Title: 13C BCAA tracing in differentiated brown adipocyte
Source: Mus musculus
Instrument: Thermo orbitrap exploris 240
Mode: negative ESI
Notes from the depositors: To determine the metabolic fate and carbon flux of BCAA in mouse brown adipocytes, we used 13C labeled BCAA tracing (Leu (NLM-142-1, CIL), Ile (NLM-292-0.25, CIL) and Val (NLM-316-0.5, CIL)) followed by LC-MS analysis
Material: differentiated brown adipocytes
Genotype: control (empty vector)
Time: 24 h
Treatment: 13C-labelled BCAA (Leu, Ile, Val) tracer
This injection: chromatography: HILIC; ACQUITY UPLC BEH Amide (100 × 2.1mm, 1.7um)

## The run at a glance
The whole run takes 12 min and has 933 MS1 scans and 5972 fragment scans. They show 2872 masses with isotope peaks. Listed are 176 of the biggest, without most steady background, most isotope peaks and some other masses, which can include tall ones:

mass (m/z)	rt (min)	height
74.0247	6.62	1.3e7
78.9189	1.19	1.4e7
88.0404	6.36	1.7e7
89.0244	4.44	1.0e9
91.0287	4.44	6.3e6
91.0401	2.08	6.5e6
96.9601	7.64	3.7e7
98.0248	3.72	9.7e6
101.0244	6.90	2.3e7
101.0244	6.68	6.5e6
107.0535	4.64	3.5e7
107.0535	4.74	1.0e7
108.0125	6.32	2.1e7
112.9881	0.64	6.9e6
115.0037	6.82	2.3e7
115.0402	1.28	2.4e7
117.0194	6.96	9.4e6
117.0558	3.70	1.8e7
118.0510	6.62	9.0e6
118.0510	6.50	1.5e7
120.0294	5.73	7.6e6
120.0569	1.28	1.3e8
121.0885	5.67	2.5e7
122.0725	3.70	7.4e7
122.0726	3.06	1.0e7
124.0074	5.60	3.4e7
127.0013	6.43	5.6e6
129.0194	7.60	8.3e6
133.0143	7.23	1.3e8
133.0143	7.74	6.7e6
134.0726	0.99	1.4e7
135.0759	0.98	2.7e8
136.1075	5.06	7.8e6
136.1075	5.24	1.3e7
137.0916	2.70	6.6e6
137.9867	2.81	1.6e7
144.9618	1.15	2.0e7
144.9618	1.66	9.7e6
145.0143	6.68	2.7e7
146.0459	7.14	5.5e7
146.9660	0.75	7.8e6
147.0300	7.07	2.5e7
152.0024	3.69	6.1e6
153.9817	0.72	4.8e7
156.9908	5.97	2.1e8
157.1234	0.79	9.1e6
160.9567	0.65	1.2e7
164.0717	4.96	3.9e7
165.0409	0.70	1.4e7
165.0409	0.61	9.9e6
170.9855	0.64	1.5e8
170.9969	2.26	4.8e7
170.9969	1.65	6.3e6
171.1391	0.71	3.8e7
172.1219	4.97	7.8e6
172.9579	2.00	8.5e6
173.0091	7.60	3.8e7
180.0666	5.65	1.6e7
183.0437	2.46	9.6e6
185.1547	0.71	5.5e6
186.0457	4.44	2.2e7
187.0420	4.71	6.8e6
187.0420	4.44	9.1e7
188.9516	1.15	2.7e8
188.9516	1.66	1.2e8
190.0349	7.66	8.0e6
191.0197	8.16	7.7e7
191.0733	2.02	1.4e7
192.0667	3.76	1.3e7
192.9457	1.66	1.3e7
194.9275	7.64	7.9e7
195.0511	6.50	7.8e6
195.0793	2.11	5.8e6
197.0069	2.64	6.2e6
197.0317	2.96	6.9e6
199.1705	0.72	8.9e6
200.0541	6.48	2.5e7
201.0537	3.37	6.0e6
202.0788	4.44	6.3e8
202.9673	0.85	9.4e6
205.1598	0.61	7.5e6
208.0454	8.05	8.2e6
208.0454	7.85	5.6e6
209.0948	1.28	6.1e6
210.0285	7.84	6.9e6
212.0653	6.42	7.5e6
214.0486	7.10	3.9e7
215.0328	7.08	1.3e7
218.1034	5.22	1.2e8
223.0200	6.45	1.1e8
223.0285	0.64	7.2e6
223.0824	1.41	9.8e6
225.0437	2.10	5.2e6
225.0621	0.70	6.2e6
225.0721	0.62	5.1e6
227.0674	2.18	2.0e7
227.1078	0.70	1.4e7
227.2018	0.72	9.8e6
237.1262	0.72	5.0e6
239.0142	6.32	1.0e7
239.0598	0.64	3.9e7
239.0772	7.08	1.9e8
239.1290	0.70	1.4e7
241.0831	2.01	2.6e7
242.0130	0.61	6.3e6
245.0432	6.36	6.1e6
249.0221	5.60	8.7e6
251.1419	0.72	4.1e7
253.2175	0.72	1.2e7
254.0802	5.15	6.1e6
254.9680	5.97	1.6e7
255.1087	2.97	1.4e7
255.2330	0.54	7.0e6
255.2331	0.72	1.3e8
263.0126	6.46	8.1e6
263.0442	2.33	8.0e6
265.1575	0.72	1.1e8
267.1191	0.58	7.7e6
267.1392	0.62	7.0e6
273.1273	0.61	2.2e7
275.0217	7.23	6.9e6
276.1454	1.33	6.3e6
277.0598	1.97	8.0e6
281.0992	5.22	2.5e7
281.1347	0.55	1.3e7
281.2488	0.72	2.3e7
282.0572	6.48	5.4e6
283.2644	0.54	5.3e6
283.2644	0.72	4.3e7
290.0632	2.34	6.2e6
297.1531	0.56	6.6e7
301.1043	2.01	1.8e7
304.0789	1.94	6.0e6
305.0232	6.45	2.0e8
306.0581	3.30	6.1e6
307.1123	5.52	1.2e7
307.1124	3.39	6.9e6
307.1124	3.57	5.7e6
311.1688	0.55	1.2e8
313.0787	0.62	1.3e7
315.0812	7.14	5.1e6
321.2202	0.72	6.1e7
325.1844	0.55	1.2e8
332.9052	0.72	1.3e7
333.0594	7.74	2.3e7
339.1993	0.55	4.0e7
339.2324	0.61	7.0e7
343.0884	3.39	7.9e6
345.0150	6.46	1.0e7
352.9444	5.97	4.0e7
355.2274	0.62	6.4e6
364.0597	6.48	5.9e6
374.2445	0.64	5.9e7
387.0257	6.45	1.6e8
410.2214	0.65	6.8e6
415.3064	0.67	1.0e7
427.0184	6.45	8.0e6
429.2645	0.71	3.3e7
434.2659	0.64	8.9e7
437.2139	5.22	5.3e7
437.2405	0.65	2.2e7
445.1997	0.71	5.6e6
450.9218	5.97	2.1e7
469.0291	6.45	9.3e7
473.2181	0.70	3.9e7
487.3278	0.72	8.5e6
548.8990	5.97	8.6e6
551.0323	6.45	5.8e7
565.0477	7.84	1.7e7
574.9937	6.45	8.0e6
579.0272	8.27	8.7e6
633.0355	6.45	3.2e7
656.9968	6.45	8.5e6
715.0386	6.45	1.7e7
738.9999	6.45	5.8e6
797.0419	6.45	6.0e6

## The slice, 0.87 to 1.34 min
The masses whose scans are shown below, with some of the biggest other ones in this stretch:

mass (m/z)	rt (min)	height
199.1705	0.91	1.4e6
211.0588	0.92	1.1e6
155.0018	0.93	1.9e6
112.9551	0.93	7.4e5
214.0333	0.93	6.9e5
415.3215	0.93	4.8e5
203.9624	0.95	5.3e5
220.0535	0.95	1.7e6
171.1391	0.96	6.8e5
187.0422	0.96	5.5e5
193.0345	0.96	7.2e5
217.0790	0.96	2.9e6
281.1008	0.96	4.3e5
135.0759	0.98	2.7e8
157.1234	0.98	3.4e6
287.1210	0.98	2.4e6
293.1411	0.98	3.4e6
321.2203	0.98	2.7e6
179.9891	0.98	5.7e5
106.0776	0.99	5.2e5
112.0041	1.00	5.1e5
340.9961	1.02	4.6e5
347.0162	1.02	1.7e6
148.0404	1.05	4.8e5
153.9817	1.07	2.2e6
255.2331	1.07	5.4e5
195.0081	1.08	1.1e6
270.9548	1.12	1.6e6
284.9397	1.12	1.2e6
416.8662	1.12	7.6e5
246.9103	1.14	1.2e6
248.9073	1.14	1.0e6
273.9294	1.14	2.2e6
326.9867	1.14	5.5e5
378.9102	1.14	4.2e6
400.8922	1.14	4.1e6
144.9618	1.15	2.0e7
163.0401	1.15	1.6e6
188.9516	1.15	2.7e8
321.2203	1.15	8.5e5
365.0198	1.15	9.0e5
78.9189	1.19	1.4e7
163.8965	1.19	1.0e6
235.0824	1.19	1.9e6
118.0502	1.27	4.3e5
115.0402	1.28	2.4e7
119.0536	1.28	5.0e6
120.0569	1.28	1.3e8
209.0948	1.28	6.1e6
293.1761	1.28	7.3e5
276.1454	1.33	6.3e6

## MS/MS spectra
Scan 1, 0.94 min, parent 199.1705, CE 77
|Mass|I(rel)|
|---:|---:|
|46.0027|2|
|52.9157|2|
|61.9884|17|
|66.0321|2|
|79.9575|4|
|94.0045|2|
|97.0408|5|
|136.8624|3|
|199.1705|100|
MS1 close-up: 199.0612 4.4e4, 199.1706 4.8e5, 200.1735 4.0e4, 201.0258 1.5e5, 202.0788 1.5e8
Ion formula C12H23O2-; adduct and structure open.

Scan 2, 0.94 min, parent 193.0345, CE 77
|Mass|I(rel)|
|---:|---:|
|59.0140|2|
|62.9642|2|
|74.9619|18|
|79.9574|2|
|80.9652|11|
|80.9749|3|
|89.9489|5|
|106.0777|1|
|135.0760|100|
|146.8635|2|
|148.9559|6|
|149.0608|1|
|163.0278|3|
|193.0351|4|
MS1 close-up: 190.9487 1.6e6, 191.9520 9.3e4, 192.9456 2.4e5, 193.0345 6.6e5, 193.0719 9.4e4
Reads as inorganic or metal-containing ion. This scan alone may not settle the call.

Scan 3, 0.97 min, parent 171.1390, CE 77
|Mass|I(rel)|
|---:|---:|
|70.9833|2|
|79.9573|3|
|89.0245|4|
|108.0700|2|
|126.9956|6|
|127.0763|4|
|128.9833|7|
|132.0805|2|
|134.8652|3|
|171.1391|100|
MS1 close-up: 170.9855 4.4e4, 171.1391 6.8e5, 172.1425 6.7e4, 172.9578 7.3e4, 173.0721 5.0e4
Ion formula C10H19O2-; adduct and structure open.

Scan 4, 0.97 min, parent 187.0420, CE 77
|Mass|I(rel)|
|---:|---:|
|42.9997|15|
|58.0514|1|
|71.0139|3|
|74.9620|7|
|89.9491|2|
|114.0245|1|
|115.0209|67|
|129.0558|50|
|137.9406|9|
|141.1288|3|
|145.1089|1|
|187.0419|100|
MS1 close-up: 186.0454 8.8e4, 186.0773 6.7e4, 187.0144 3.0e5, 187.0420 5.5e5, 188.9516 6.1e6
Small ions: 129.0558 C6H9O3-, 71.0139 C3H3O2-.

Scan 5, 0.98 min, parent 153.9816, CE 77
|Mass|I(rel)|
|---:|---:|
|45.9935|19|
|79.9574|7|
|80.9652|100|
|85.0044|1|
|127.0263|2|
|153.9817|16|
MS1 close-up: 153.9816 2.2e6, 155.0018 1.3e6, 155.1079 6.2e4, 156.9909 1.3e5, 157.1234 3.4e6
Likely 2-nitroethanesulfonic acid, O=[N+]([O-])CCS(=O)(=O)O (C2H5NO5S, [M-H]-). Class: Organic sulfonic acids and derivatives.
Possible structures for C2H5NO5S [M-H]- (probability): 2-nitroethanesulfonic acid, O=[N+]([O-])CCS(=O)(=O)O: 0.80 | not listed: 0.20
Fragment ions: 80.9652: HO3S- (loss of C2H3NO2) | 153.9817: C2H4NO5S- precursor

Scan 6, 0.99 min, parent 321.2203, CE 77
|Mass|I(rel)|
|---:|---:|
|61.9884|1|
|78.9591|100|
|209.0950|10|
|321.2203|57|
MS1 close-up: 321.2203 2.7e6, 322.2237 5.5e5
Ion C16H34O4P-, likely [M-H]- of C16H35O4P; structure open. Class: Organic phosphoric acids and derivatives.
Possible structures for C16H35O4P [M-H]- (probability): hexadecyl dihydrogen phosphate, CCCCCCCCCCCCCCCCOP(=O)(O)O: 0.16 | Bis(2-ethylhexyl) phosphate, CCCCC(CC)COP(=O)(O)OCC(CC)CCCC: 0.13 | dioctyl hydrogen phosphate, CCCCCCCCOP(=O)(O)OCCCCCCCC: 0.03 | not listed: 0.68
Fragment ions: 78.9591: O3P- | 209.0950: C8H18O4P- | 321.2203: C16H34O4P- precursor

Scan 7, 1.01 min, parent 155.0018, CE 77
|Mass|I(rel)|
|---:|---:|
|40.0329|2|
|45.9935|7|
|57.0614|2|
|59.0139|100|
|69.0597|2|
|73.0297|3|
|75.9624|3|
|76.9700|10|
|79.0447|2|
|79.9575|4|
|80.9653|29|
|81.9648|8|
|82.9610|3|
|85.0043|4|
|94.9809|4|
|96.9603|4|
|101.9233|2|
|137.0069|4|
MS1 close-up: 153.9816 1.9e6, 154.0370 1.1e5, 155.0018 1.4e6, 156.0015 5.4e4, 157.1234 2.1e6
Ion formula probably C3H7O5S-. The call may need more than this one scan.
Fragment ions: 59.0139: C2H3O2- (loss of CH4O3S) | 76.9700: CHO2S- (loss of C2H6O3) | 80.9653: HO3S- (loss of C3H6O2) | 96.9603: HO4S- (loss of C3H6O)

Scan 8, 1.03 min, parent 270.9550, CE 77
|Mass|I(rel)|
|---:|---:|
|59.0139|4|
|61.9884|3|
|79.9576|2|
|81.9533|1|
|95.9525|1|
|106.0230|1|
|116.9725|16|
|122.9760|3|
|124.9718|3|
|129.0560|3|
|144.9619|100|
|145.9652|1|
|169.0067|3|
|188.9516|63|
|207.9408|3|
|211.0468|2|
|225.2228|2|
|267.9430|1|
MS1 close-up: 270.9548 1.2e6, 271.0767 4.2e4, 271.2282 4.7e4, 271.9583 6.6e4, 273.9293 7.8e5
Reads as inorganic or metal-containing ion.

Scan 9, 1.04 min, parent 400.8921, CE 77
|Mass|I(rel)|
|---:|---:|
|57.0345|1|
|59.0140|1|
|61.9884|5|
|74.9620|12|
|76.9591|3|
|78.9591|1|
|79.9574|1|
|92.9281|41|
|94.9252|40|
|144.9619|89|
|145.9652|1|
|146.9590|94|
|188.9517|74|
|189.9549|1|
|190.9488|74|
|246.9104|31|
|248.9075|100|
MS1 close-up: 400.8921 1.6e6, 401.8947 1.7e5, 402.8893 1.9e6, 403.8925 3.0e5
Reads as inorganic or metal-containing ion.

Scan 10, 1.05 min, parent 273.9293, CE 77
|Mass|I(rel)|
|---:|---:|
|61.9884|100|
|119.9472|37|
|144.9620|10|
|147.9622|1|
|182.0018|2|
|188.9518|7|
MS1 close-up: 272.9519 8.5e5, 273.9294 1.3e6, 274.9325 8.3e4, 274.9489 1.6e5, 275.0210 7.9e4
Reads as inorganic or metal-containing ion.

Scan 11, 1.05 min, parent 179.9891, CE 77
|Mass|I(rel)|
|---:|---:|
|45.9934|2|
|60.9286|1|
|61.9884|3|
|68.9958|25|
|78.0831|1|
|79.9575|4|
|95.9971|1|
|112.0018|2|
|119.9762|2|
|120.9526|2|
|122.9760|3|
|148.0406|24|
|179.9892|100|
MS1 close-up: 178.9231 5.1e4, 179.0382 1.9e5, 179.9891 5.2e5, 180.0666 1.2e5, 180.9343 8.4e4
Ion formula probably C3F6NO-. This scan alone may not settle the call.

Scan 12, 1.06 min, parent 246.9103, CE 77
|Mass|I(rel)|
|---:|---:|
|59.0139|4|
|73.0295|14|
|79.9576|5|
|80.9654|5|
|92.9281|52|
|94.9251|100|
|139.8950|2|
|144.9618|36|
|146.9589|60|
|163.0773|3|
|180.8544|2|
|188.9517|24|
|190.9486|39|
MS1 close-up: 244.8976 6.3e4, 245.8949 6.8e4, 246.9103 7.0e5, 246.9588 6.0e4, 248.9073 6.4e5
Reads as inorganic or metal-containing ion.

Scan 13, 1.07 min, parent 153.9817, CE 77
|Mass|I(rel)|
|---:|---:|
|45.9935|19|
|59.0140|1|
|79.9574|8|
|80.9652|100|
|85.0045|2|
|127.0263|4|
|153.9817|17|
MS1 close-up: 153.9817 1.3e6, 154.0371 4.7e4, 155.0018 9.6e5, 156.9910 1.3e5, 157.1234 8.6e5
Likely 2-nitroethanesulfonic acid, O=[N+]([O-])CCS(=O)(=O)O (C2H5NO5S, [M-H]-). Class: Organic sulfonic acids and derivatives.
Possible structures for C2H5NO5S [M-H]- (probability): 2-nitroethanesulfonic acid, O=[N+]([O-])CCS(=O)(=O)O: 0.80 | not listed: 0.20
Fragment ions: 80.9652: HO3S- (loss of C2H3NO2) | 153.9817: C2H4NO5S- precursor

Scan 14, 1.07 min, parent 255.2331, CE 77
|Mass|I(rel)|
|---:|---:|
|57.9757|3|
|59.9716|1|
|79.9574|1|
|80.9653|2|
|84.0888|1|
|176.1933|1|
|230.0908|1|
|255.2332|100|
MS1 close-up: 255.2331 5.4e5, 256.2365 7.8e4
Ion formula probably C16H31O2-.

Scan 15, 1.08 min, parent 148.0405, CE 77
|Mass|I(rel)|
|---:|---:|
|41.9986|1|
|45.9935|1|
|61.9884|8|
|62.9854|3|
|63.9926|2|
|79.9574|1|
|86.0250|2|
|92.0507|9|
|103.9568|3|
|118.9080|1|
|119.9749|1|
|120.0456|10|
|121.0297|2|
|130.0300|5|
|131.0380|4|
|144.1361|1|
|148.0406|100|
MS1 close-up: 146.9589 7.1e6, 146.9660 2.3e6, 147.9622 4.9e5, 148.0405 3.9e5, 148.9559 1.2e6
Ion formula C8H6NO2-; adduct and structure open. Class: Indoles and derivatives.
Fragment ions: 41.9986: CNO- | 92.0507: C6H6N- (loss of C2O2) | 120.0456: C7H6NO- (loss of CO) | 121.0297: C7H5O2- (loss of HCN) | 131.0380: C8H5NO-• | 148.0406: C8H6NO2- precursor

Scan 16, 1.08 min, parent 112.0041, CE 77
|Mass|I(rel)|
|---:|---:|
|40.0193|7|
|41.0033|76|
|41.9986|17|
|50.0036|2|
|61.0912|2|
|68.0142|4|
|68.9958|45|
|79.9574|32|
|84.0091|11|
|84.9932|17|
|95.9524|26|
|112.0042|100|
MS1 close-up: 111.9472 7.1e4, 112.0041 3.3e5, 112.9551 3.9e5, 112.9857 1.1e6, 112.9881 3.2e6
Precursor loses HCN to 84.9932, CO to 84.0091. Small ions: 84.0091 C3H2NO2-, 68.0142 C3H2NO-, 41.0033 C2HO-, 40.0193 C2H2N-.

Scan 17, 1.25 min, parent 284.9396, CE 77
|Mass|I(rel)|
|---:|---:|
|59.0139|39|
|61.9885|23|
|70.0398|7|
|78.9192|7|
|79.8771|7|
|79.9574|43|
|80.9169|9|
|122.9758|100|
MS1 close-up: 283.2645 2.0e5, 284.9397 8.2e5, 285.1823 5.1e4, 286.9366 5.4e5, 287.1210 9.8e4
Ion formula probably C8H7Cl2O5S-.
Fragment ions: 59.0139: C2H3O2- | 122.9758: C2H3O4S-

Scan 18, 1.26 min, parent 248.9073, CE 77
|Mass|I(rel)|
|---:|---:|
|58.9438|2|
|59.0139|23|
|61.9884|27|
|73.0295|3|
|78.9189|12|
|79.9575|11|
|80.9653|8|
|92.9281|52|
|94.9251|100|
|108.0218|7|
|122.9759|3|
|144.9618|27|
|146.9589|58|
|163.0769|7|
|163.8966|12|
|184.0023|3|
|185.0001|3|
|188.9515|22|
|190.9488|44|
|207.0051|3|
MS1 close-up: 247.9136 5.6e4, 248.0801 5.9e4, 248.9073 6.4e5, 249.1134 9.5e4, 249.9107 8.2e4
Reads as inorganic or metal-containing ion.

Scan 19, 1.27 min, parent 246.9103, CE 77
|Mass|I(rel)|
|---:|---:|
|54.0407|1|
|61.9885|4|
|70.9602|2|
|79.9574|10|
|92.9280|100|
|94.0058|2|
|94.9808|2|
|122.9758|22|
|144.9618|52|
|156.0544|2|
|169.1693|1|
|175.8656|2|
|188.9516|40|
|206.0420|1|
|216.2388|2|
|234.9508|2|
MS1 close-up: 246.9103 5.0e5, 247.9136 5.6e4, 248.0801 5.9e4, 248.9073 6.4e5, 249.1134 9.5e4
Reads as inorganic or metal-containing ion.

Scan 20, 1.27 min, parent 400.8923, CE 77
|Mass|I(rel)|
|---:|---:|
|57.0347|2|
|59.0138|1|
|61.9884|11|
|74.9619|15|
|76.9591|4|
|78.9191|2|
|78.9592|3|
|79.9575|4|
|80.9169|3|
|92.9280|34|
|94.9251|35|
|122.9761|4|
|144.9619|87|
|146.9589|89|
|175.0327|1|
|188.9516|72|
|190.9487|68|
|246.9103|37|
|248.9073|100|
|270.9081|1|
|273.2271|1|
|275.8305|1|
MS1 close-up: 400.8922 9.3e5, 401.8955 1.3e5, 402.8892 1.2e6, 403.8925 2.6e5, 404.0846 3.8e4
Reads as inorganic or metal-containing ion.

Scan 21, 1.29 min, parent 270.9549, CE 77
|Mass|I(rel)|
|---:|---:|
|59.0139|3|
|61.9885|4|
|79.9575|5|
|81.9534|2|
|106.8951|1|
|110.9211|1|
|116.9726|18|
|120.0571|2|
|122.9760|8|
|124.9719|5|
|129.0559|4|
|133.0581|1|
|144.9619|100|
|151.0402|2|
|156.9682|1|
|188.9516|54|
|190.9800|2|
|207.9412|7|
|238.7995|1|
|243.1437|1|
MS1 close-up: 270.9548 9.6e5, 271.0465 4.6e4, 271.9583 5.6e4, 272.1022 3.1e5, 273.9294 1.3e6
Reads as inorganic or metal-containing ion.

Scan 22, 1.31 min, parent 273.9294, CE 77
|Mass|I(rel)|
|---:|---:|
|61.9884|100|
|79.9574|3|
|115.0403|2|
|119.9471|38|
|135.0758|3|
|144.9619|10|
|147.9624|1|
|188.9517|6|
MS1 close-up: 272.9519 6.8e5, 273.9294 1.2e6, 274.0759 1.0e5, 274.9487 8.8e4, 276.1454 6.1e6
Reads as inorganic or metal-containing ion.

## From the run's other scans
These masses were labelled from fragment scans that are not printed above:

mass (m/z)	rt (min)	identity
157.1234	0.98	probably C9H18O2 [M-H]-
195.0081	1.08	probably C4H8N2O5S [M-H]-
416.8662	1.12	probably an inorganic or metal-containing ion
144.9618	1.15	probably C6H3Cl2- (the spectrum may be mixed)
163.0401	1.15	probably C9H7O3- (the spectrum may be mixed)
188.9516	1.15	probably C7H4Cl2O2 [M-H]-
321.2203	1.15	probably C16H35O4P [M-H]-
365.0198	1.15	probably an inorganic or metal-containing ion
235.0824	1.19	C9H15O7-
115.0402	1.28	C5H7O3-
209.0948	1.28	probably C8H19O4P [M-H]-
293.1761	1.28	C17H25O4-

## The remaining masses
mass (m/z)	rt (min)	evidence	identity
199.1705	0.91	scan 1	probably C12H23O2-
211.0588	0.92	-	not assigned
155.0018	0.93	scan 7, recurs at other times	tentatively C3H7O5S- (perhaps background, or a peak's tail)
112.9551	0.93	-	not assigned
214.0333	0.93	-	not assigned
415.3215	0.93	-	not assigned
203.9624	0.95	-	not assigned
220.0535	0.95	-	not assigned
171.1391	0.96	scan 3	probably C10H19O2-
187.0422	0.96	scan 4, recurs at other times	not assigned (perhaps background, or a peak's tail)
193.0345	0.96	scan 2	probably an inorganic or metal-containing ion
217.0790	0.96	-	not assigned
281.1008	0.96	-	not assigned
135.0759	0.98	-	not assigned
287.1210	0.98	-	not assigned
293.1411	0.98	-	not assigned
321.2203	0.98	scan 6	probably C16H35O4P [M-H]-
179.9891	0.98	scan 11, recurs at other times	tentatively C3F6NO- (perhaps background, or a peak's tail)
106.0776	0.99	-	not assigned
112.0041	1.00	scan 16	not assigned
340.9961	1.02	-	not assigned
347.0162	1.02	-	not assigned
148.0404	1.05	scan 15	C8H6NO2-
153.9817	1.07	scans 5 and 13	likely 2-nitroethanesulfonic acid, C2H5NO5S [M-H]-
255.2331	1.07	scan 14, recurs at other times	tentatively C16H31O2- (perhaps background, or a peak's tail)
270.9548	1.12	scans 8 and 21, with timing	probably [M-H+CH3COONa]- of the molecule that gives 188.9516 (C7H4Cl2O2)
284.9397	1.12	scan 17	tentatively C8H7Cl2O5S-
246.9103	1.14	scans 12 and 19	probably an inorganic or metal-containing ion
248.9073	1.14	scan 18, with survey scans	probably an isotope peak of 246.9103
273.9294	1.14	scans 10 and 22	probably an inorganic or metal-containing ion
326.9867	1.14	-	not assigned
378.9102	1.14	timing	probably [2M-H]- of the molecule that gives 188.9516 (C7H4Cl2O2)
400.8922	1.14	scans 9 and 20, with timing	probably [2M+Na-2H]- of the molecule that gives 188.9516 (C7H4Cl2O2)
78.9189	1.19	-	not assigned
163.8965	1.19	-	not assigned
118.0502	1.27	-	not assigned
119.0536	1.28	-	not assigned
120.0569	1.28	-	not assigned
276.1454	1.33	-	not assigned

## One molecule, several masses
- At 1.15 min, 4 masses probably come from one molecule, C7H4Cl2O2: 188.9516 [M-H]-, 270.9548 [M-H+CH3COONa]-, 378.9102 [2M-H]- and 400.8922 [2M+Na-2H]-.